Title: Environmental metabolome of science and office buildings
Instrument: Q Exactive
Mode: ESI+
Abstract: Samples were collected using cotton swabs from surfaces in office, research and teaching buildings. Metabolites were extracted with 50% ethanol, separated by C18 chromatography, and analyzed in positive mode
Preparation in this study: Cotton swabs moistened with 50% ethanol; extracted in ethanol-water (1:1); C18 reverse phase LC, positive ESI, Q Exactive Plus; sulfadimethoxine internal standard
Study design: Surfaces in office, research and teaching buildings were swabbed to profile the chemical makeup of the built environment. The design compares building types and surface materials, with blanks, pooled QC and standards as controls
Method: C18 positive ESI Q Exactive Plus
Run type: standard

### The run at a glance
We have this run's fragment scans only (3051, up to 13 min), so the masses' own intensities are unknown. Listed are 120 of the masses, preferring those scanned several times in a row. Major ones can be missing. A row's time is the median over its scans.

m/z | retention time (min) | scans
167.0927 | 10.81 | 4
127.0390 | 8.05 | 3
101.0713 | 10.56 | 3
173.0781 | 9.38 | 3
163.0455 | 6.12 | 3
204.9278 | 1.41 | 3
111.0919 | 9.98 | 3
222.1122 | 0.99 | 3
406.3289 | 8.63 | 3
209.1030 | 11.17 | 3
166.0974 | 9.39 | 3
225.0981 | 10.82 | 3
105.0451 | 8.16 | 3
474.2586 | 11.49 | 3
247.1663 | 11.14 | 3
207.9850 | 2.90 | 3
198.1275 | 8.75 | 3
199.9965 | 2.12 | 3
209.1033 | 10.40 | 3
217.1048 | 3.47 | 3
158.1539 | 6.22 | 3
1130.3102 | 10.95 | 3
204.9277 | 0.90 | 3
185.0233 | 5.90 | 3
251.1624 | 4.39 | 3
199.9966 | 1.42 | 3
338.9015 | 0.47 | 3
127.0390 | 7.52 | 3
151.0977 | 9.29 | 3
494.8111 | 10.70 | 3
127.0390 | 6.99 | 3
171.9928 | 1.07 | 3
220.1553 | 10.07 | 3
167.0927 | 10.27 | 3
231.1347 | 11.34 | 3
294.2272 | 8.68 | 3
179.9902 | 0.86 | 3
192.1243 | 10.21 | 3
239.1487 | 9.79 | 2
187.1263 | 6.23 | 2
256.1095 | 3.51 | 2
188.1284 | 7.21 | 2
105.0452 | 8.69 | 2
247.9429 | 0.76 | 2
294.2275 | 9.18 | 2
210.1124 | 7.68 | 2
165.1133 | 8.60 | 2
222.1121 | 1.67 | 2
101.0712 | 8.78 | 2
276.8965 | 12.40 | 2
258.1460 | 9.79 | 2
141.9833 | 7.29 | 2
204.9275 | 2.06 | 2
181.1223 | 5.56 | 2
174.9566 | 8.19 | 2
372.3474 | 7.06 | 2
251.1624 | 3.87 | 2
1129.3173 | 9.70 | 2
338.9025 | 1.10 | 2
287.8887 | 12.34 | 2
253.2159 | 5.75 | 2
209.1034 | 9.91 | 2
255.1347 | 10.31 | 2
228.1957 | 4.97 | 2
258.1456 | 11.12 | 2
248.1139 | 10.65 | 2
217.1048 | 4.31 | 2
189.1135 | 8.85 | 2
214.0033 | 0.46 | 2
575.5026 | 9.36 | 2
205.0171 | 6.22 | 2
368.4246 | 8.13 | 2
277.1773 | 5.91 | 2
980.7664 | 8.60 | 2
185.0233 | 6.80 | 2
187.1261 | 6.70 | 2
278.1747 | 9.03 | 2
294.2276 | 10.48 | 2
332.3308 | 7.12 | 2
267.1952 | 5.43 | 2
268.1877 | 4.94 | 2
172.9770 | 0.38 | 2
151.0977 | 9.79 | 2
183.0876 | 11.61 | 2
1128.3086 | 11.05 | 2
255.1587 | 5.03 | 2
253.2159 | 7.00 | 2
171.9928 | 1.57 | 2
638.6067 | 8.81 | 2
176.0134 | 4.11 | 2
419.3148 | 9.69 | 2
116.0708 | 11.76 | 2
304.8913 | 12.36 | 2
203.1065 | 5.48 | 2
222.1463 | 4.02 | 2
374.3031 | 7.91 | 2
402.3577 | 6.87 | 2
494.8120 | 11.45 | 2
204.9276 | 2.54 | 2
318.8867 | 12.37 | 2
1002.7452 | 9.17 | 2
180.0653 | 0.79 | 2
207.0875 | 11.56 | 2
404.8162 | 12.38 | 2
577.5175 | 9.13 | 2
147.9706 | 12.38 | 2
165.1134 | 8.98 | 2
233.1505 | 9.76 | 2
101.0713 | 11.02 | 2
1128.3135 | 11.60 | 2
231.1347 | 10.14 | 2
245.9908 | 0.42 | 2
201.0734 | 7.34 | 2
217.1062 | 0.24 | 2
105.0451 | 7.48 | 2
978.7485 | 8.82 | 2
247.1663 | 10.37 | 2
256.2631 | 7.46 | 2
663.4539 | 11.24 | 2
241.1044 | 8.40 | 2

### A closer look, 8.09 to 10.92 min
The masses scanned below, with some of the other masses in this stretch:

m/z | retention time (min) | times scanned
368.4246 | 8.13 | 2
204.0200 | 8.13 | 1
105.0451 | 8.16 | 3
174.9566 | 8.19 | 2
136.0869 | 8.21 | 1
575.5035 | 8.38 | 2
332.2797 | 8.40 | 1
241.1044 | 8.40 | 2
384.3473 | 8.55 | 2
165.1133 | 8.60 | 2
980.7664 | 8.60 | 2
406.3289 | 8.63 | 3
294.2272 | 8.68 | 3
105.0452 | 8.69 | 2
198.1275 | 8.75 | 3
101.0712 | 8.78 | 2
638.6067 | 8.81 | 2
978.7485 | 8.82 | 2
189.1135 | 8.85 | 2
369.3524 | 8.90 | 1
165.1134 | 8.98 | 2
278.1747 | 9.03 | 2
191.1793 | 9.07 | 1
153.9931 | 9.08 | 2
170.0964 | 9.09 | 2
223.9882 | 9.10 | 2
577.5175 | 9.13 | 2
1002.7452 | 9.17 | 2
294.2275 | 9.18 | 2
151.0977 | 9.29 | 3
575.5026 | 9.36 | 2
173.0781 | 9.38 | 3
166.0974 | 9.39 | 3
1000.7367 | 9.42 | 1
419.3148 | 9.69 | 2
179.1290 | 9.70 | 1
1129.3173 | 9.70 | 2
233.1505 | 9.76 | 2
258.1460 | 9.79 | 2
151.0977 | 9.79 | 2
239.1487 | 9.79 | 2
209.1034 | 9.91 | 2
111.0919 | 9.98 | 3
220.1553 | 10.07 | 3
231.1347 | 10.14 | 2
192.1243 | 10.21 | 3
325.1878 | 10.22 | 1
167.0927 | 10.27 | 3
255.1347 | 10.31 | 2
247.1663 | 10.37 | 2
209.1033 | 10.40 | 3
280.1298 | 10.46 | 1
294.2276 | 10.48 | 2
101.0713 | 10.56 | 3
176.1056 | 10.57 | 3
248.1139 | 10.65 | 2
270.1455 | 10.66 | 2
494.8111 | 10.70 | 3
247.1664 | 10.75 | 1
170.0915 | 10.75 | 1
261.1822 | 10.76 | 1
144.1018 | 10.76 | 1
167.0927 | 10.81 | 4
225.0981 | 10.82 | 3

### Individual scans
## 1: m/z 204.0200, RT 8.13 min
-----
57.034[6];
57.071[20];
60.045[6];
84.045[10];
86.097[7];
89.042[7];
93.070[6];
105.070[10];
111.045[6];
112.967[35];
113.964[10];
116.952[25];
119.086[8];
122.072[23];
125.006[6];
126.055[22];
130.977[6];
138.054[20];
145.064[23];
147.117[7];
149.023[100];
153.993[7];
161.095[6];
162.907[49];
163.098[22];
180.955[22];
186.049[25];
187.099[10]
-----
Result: Small ions: 126.055 C6H8NO2+. Formula: undetermined. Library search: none.

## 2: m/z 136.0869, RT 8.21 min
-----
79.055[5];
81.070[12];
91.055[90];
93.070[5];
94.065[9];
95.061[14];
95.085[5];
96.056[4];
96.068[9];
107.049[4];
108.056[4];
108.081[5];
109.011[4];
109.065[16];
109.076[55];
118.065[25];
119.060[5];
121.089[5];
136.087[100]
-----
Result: The ion is C7H10N3+.

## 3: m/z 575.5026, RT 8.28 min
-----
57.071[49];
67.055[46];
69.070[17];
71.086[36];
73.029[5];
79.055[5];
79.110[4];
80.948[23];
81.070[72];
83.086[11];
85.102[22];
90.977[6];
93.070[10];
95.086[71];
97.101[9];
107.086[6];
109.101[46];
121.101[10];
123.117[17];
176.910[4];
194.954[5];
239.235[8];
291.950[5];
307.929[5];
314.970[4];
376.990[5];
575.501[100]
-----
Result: Ranked ion formulas (unconfirmed): C37H67O4+ 0.88. Under C37H67O4+: fragments: 123.117 C9H15+, 121.101 C9H13+, 109.101 C8H13+, 107.086 C8H11+, 97.101 C7H13+, 95.086 C7H11+, 93.070 C7H9+, 85.102 C6H13+, 83.086 C6H11+, 81.070 C6H9+, 79.055 C6H7+, 73.029 C3H5O2+, 71.086 C5H11+, 69.070 C5H9+, 67.055 C5H7+, 57.071 C4H9+. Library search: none.

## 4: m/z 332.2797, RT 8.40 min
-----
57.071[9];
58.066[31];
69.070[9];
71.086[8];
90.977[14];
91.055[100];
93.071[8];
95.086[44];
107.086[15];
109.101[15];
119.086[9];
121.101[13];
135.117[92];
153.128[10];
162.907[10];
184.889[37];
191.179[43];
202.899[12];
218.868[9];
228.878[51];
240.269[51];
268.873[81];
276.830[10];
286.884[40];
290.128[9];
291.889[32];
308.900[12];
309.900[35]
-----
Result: Small ions: 121.101 C9H13+, 119.086 C9H11+, 109.101 C8H13+, 107.086 C8H11+, 95.086 C7H11+, 93.071 C7H9+, 91.055 C7H7+, 71.086 C5H11+, 69.070 C5H9+, 58.066 C3H8N+. Often a marker: 91.055 (benzyl or tropylium); isomers are possible. Formula: undetermined. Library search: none.

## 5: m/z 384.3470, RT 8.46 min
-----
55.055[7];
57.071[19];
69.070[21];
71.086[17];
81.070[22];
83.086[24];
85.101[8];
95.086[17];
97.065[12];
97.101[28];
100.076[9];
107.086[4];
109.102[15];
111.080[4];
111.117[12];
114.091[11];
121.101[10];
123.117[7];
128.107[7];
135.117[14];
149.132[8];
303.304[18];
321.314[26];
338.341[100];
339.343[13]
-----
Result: C23H46NO3+; most likely C23H45NO3 as [M+H]+. No structure assigned. Confidence 0.95.
Fragment ions: 303.304 = C22H39+; 149.132 = C11H17+; 135.117 = C10H15+; 128.107 = C7H14NO+; 123.117 = C9H15+; 121.101 = C9H13+; 114.091 = C6H12NO+; 111.117 = C8H15+; 111.080 = C7H11O+; 109.102 = C8H13+; 107.086 = C8H11+; 100.076 = C5H10NO+; 97.101 = C7H13+; 97.065 = C6H9O+; 95.086 = C7H11+; 85.101 = C6H13+; 83.086 = C6H11+; 81.070 = C6H9+; 71.086 = C5H11+; 69.070 = C5H9+; 57.071 = C4H9+; 55.055 = C4H7+
Chance of each structure for C23H45NO3 [M+H]+: 0.14 23-amino-23-oxotricosanoic acid, NC(=O)CCCCCCCCCCCCCCCCCCCCCC(=O)O; 0.86 other

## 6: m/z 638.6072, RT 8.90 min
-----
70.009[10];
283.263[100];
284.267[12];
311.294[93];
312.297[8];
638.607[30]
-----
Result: The ion is C40H80NO4+.

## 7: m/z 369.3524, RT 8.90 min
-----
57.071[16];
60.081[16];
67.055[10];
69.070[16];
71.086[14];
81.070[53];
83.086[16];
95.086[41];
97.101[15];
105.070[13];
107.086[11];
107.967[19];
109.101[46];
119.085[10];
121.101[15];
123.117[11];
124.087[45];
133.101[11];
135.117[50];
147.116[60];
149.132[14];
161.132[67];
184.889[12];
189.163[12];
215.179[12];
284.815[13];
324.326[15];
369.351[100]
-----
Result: [M+H-2H2O]+ of C27H48O2; a weak lead is 5-beta-cholestan-3-beta,6-beta-diol, CC(C)CCCC(C)C1CCC2C3CC(O)C4CC(O)CCC4(C)C3CCC12C or something close to it. Confidence 0.67.
Fragment ions: 369.351 = C27H45+ (precursor); 215.179 = C16H23+; 161.132 = C12H17+; 149.132 = C11H17+; 147.116 = C11H15+; 135.117 = C10H15+; 133.101 = C10H13+; 123.117 = C9H15+; 121.101 = C9H13+; 119.085 = C9H11+; 109.101 = C8H13+; 107.086 = C8H11+; 105.070 = C8H9+; 97.101 = C7H13+; 95.086 = C7H11+; 83.086 = C6H11+; 81.070 = C6H9+; 71.086 = C5H11+; 69.070 = C5H9+; 67.055 = C5H7+; 57.071 = C4H9+

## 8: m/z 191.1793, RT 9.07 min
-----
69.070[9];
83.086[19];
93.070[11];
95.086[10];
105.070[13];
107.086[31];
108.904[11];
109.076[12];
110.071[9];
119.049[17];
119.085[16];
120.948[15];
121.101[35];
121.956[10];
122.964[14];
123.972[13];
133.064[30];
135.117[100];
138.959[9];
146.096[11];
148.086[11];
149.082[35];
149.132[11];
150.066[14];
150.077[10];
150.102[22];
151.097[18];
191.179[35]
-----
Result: The ion is C14H23+. A better scan would help confirm this. Confidence 0.96.
Fragment ions: 191.179 = C14H23+ (precursor); 149.132 = C11H17+ (C3H6 lost); 135.117 = C10H15+ (C4H8 lost); 121.101 = C9H13+ (C5H10 lost); 119.085 = C9H11+ (C5H12 lost); 107.086 = C8H11+ (C6H12 lost); 105.070 = C8H9+ (C6H14 lost); 95.086 = C7H11+ (C7H12 lost); 93.070 = C7H9+ (C7H14 lost); 83.086 = C6H11+; 69.070 = C5H9+

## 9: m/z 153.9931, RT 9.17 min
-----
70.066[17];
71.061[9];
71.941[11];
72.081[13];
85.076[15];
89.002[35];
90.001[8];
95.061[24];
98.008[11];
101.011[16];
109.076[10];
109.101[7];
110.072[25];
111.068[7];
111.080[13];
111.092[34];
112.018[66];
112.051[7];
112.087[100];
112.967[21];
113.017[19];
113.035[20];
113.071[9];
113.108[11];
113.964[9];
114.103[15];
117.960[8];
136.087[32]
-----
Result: Formula: undetermined. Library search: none.

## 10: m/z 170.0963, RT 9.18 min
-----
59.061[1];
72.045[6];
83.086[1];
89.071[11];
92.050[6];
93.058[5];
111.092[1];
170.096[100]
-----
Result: The ion is C12H12N+.

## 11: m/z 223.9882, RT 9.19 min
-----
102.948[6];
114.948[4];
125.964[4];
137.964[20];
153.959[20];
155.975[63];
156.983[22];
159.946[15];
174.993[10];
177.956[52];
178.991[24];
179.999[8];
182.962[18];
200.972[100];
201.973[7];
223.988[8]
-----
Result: Likely inorganic or metal-containing ion. Confidence 0.80.

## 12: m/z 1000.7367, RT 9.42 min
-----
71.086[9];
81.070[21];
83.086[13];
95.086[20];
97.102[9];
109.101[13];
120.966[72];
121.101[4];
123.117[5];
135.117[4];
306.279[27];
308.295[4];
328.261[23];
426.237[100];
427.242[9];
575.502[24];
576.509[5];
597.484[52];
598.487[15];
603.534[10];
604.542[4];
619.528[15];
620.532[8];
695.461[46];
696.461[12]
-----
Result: C57H104NNaO9P+; most likely C57H104NO9P as [M+Na]+. No structure assigned. Confidence 0.79. Class: Glycerophospholipids.
Fragment ions: 619.528 = C37H72NaO5+; 426.237 = C20H38NNaO5P+; 328.261 = C20H35NNaO+; 308.295 = C20H38NO+; 306.279 = C20H36NO+; 135.117 = C10H15+; 123.117 = C9H15+; 121.101 = C9H13+; 109.101 = C8H13+; 97.102 = C7H13+; 95.086 = C7H11+; 83.086 = C6H11+; 81.070 = C6H9+; 71.086 = C5H11+
Chance of each structure for C57H104NO9P [M+Na]+: 0.26 CCCCCC=CCC=CCCCCCCCC(=O)NCCOP(=O)(O)OCC(COC(=O)CCCCCCCCCCCCCCC)OC(=O)CCCCCCCC=CCC=CCCCCC; 0.12 CCCCCC=CCC=CCCCCCCCC(=O)NCCOP(=O)(O)OCC(COC(=O)CCCCCCCC=CCC=CCCCCC)OC(=O)CCCCCCCCCCCCCCC; 0.62 other

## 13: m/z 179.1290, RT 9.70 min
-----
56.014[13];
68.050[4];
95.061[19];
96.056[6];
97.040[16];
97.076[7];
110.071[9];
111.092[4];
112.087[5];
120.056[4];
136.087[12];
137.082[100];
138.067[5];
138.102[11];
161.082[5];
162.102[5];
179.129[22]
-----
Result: C9H15N4+; most likely C9H14N4 as [M+H]+. No structure assigned. Confidence 0.70.
Fragment ions: 179.129 = C9H15N4+ (precursor); 162.102 = C9H12N3+ (NH3 lost); 138.102 = C7H12N3+ (C2H3N lost); 137.082 = C6H9N4+ (C3H6 lost); 136.087 = C7H10N3+ (C2H5N lost); 120.056 = C6H6N3+ (C3H9N lost); 112.087 = C5H10N3+ (C4H5N lost); 111.092 = C6H11N2+ (C3H4N2 lost); 110.071 = C5H8N3+ (C4H7N lost); 97.076 = C5H9N2+ (C4H6N2 lost); 96.056 = C4H6N3+ (C5H9N lost); 95.061 = C5H7N2+ (C4H8N2 lost); 68.050 = C4H6N+

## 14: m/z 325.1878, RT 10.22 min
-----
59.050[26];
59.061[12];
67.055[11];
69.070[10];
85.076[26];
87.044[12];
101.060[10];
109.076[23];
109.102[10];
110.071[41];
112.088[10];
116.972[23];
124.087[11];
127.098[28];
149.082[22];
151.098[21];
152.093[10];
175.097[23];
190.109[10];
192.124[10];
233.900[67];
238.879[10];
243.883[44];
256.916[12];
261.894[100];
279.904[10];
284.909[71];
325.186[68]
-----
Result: Small ions: 127.098 C5H11N4+, 124.087 C6H10N3+, 110.071 C5H8N3+, 109.102 C8H13+, 109.076 C6H9N2+, 101.060 C5H9O2+, 87.044 C4H7O2+, 85.076 C4H9N2+, 69.070 C5H9+, 67.055 C5H7+, 59.061 C2H7N2+, 59.050 C3H7O+. Often a marker: 110.071 (histidine immonium); isomers are possible. Formula: undetermined. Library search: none.

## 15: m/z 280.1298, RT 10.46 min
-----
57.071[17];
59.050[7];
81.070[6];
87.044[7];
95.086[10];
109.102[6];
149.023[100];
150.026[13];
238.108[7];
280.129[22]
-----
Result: Small ions: 109.102 C8H13+, 95.086 C7H11+, 87.044 C4H7O2+, 81.070 C6H9+, 59.050 C3H7O+, 57.071 C4H9+. Ranked ion formulas (unconfirmed): C13H18N3O4+ 0.08. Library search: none.

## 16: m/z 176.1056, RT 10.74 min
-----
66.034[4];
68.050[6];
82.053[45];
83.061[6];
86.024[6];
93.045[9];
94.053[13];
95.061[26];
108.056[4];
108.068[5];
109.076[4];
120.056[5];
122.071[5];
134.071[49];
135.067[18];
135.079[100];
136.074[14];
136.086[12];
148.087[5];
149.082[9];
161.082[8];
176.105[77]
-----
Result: Small ions: 135.067 C6H7N4+, 134.071 C7H8N3+, 120.056 C6H6N3+, 68.050 C4H6N+. Formula: undetermined. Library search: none.

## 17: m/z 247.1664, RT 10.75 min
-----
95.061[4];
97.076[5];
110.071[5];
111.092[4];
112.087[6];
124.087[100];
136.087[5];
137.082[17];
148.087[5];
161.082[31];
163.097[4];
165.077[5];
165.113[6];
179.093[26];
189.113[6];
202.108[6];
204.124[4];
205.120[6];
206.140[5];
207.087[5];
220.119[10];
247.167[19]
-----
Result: Best ion formula, uncertain: C12H19N6+. Another ion of the same compound would help confirm this. Confidence 0.86.
Fragment ions: 247.167 = C12H19N6+ (precursor); 206.140 = C10H16N5+ (C2H3N lost); 205.120 = C9H13N6+ (C3H6 lost); 204.124 = C10H14N5+ (C2H5N lost); 202.108 = C10H12N5+ (C2H7N lost); 189.113 = C10H13N4+ (C2H6N2 lost); 165.113 = C8H13N4+ (C4H6N2 lost); 163.097 = C8H11N4+ (C4H8N2 lost); 161.082 = C8H9N4+ (C4H10N2 lost); 148.087 = C8H10N3+ (C4H9N3 lost); 137.082 = C6H9N4+; 136.087 = C7H10N3+; 124.087 = C6H10N3+; 112.087 = C5H10N3+; 111.092 = C6H11N2+; 110.071 = C5H8N3+; 97.076 = C5H9N2+; 95.061 = C5H7N2+

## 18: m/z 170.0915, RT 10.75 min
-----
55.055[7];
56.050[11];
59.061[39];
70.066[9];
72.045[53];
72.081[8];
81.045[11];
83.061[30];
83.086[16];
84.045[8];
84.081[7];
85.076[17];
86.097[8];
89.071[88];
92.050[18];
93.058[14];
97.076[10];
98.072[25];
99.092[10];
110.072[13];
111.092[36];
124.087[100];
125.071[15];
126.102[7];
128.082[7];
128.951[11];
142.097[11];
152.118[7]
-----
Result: Mass differences fit CO to 142.097, CH3NO to 125.071, CH2O2 to 124.087, C2H4O2 to 110.072. Small ions: 128.082 C5H10N3O+, 126.102 C6H12N3+, 125.071 C6H9N2O+, 124.087 C6H10N3+, 111.092 C6H11N2+, 110.072 C5H8N3+, 99.092 C5H11N2+, 98.072 C4H8N3+, 97.076 C5H9N2+, 92.050 C6H6N+, 89.071 C3H9N2O+, 86.097 C5H12N+, 85.076 C4H9N2+, 84.081 C5H10N+, 84.045 C4H6NO+, 83.061 C4H7N2+, 81.045 C4H5N2+, 72.081 C4H10N+, 72.045 C3H6NO+, 70.066 C4H8N+, 59.061 C2H7N2+, 56.050 C3H6N+, 55.055 C4H7+. Formula: undetermined. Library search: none.

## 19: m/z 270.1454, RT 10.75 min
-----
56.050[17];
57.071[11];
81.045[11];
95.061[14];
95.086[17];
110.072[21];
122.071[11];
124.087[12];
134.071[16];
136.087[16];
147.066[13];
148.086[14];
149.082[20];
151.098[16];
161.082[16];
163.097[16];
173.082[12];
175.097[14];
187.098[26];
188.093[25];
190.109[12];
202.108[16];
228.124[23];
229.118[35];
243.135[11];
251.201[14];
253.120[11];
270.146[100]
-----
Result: Mass differences fit NH3 to 253.120, HCN to 243.135, C6H10O4 to 124.087. Small ions: 136.087 C7H10N3+, 134.071 C7H8N3+, 124.087 C6H10N3+, 122.071 C6H8N3+, 110.072 C5H8N3+, 95.086 C7H11+, 95.061 C5H7N2+, 81.045 C4H5N2+, 57.071 C4H9+, 56.050 C3H6N+. Often a marker: 110.072 (histidine immonium); isomers are possible. Formula: undetermined. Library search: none.

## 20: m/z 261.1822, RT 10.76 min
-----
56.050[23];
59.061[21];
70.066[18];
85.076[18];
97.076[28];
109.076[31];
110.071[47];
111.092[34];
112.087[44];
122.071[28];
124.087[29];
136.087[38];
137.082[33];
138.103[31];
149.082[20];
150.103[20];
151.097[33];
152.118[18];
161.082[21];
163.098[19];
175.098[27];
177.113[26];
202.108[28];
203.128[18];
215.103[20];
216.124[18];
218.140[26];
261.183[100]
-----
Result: Mass differences fit C3H9N to 202.108. Ranked ion formulas (unconfirmed): C13H21N6+ 0.64. Under C13H21N6+: fragments: 218.140 C11H16N5+, 202.108 C10H12N5+, 175.098 C9H11N4+, 163.098 C8H11N4+, 161.082 C8H9N4+, 152.118 C8H14N3+, 151.097 C7H11N4+, 150.103 C8H12N3+, 149.082 C7H9N4+, 138.103 C7H12N3+, 137.082 C6H9N4+, 136.087 C7H10N3+, 124.087 C6H10N3+, 122.071 C6H8N3+, 112.087 C5H10N3+, 111.092 C6H11N2+, 110.071 C5H8N3+, 109.076 C6H9N2+, 97.076 C5H9N2+, 85.076 C4H9N2+, 70.066 C4H8N+, 59.061 C2H7N2+, 56.050 C3H6N+. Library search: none.

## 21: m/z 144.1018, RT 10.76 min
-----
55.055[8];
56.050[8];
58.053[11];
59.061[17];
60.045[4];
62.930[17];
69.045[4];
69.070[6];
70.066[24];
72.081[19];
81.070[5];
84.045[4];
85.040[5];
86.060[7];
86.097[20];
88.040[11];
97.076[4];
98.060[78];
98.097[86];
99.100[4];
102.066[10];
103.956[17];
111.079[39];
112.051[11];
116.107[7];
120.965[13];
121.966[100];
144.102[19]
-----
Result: Best ion formula, uncertain: C7H14NO2+. Confidence 0.74.
Fragment ions: 144.102 = C7H14NO2+ (precursor); 116.107 = C6H14NO+ (CO lost); 98.097 = C6H12N+ (CH2O2 lost); 98.060 = C5H8NO+ (C2H6O lost); 88.040 = C3H6NO2+ (C4H8 lost); 86.097 = C5H12N+ (C2H2O2 lost); 86.060 = C4H8NO+ (C3H6O lost); 84.045 = C4H6NO+ (C3H8O lost); 81.070 = C6H9+ (CH5NO2 lost); 72.081 = C4H10N+ (C3H4O2 lost); 70.066 = C4H8N+ (C3H6O2 lost); 69.070 = C5H9+ (C2H5NO2 lost); 60.045 = C2H6NO+ (C5H8O lost); 56.050 = C3H6N+ (C4H8O2 lost); 55.055 = C4H7+ (C3H7NO2 lost)

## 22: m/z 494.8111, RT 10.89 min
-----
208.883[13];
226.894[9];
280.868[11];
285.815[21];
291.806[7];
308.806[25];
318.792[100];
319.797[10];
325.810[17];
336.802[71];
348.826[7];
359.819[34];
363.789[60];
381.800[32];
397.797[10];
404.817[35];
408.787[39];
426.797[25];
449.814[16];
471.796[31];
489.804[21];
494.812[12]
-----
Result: Likely inorganic or metal-containing ion. Confidence 0.80.

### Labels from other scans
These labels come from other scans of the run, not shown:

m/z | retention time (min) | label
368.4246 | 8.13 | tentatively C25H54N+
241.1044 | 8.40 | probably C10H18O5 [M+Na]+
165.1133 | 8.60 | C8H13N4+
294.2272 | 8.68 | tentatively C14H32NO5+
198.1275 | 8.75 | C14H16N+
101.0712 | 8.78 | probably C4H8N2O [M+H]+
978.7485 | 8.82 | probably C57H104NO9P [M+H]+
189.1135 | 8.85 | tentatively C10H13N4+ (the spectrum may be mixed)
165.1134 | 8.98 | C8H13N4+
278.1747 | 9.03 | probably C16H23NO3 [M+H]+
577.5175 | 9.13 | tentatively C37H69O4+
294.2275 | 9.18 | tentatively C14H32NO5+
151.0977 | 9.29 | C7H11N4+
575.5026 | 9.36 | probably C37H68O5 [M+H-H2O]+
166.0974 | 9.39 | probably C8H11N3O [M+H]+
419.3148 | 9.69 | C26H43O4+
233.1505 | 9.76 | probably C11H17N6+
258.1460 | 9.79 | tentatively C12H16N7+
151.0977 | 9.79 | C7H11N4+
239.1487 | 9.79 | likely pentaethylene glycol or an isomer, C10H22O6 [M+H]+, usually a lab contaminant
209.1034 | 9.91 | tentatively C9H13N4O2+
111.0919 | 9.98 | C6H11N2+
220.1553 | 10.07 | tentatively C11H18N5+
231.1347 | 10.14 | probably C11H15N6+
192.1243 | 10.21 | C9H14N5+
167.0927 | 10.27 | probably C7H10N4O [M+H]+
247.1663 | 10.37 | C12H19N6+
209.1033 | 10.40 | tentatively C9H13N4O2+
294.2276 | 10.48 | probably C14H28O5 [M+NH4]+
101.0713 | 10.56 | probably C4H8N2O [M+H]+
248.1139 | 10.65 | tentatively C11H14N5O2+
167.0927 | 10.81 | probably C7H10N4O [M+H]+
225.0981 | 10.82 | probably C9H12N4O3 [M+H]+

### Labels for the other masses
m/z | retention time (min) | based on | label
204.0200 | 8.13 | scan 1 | unassigned
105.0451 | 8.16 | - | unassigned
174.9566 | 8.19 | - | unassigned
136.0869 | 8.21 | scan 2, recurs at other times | probably C7H10N3+ (perhaps background, or a peak's tail)
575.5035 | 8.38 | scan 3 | unassigned
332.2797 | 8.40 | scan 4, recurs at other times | unassigned (perhaps background, or a peak's tail)
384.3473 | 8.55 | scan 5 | probably C23H45NO3 [M+H]+
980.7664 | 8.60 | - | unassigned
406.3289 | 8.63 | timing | probably [M+Na]+ of the molecule that gives 384.3473 (C23H45NO3)
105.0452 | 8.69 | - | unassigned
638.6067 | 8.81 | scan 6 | probably C40H80NO4+
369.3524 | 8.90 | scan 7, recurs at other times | tentatively 5-beta-cholestan-3-beta,6-beta-diol or an isomer, C27H48O2 [M+H-2H2O]+ (perhaps background, or a peak's tail)
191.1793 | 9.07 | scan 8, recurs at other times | probably C14H23+ (perhaps background, or a peak's tail)
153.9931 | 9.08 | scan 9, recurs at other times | unassigned (perhaps background, or a peak's tail)
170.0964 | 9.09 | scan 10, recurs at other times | probably C12H12N+ (perhaps background, or a peak's tail)
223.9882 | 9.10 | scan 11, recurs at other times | probably an inorganic or metal-containing ion (perhaps background, or a peak's tail)
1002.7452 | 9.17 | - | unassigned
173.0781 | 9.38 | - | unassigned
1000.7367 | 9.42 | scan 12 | probably C57H104NO9P [M+Na]+
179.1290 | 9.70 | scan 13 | probably C9H14N4 [M+H]+
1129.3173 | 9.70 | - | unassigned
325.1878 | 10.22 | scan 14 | unassigned
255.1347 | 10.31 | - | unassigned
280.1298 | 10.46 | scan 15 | unassigned
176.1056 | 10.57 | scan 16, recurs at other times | unassigned (perhaps background, or a peak's tail)
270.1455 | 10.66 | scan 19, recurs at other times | unassigned (perhaps background, or a peak's tail)
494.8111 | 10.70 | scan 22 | probably an inorganic or metal-containing ion
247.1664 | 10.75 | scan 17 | tentatively C12H19N6+
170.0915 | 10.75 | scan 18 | unassigned
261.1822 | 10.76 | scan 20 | unassigned
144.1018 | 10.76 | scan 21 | tentatively C7H14NO2+

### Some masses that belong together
- At 8.55 min, 2 masses probably come from one molecule, C23H45NO3: 384.3473 [M+H]+ and 406.3289 [M+Na]+.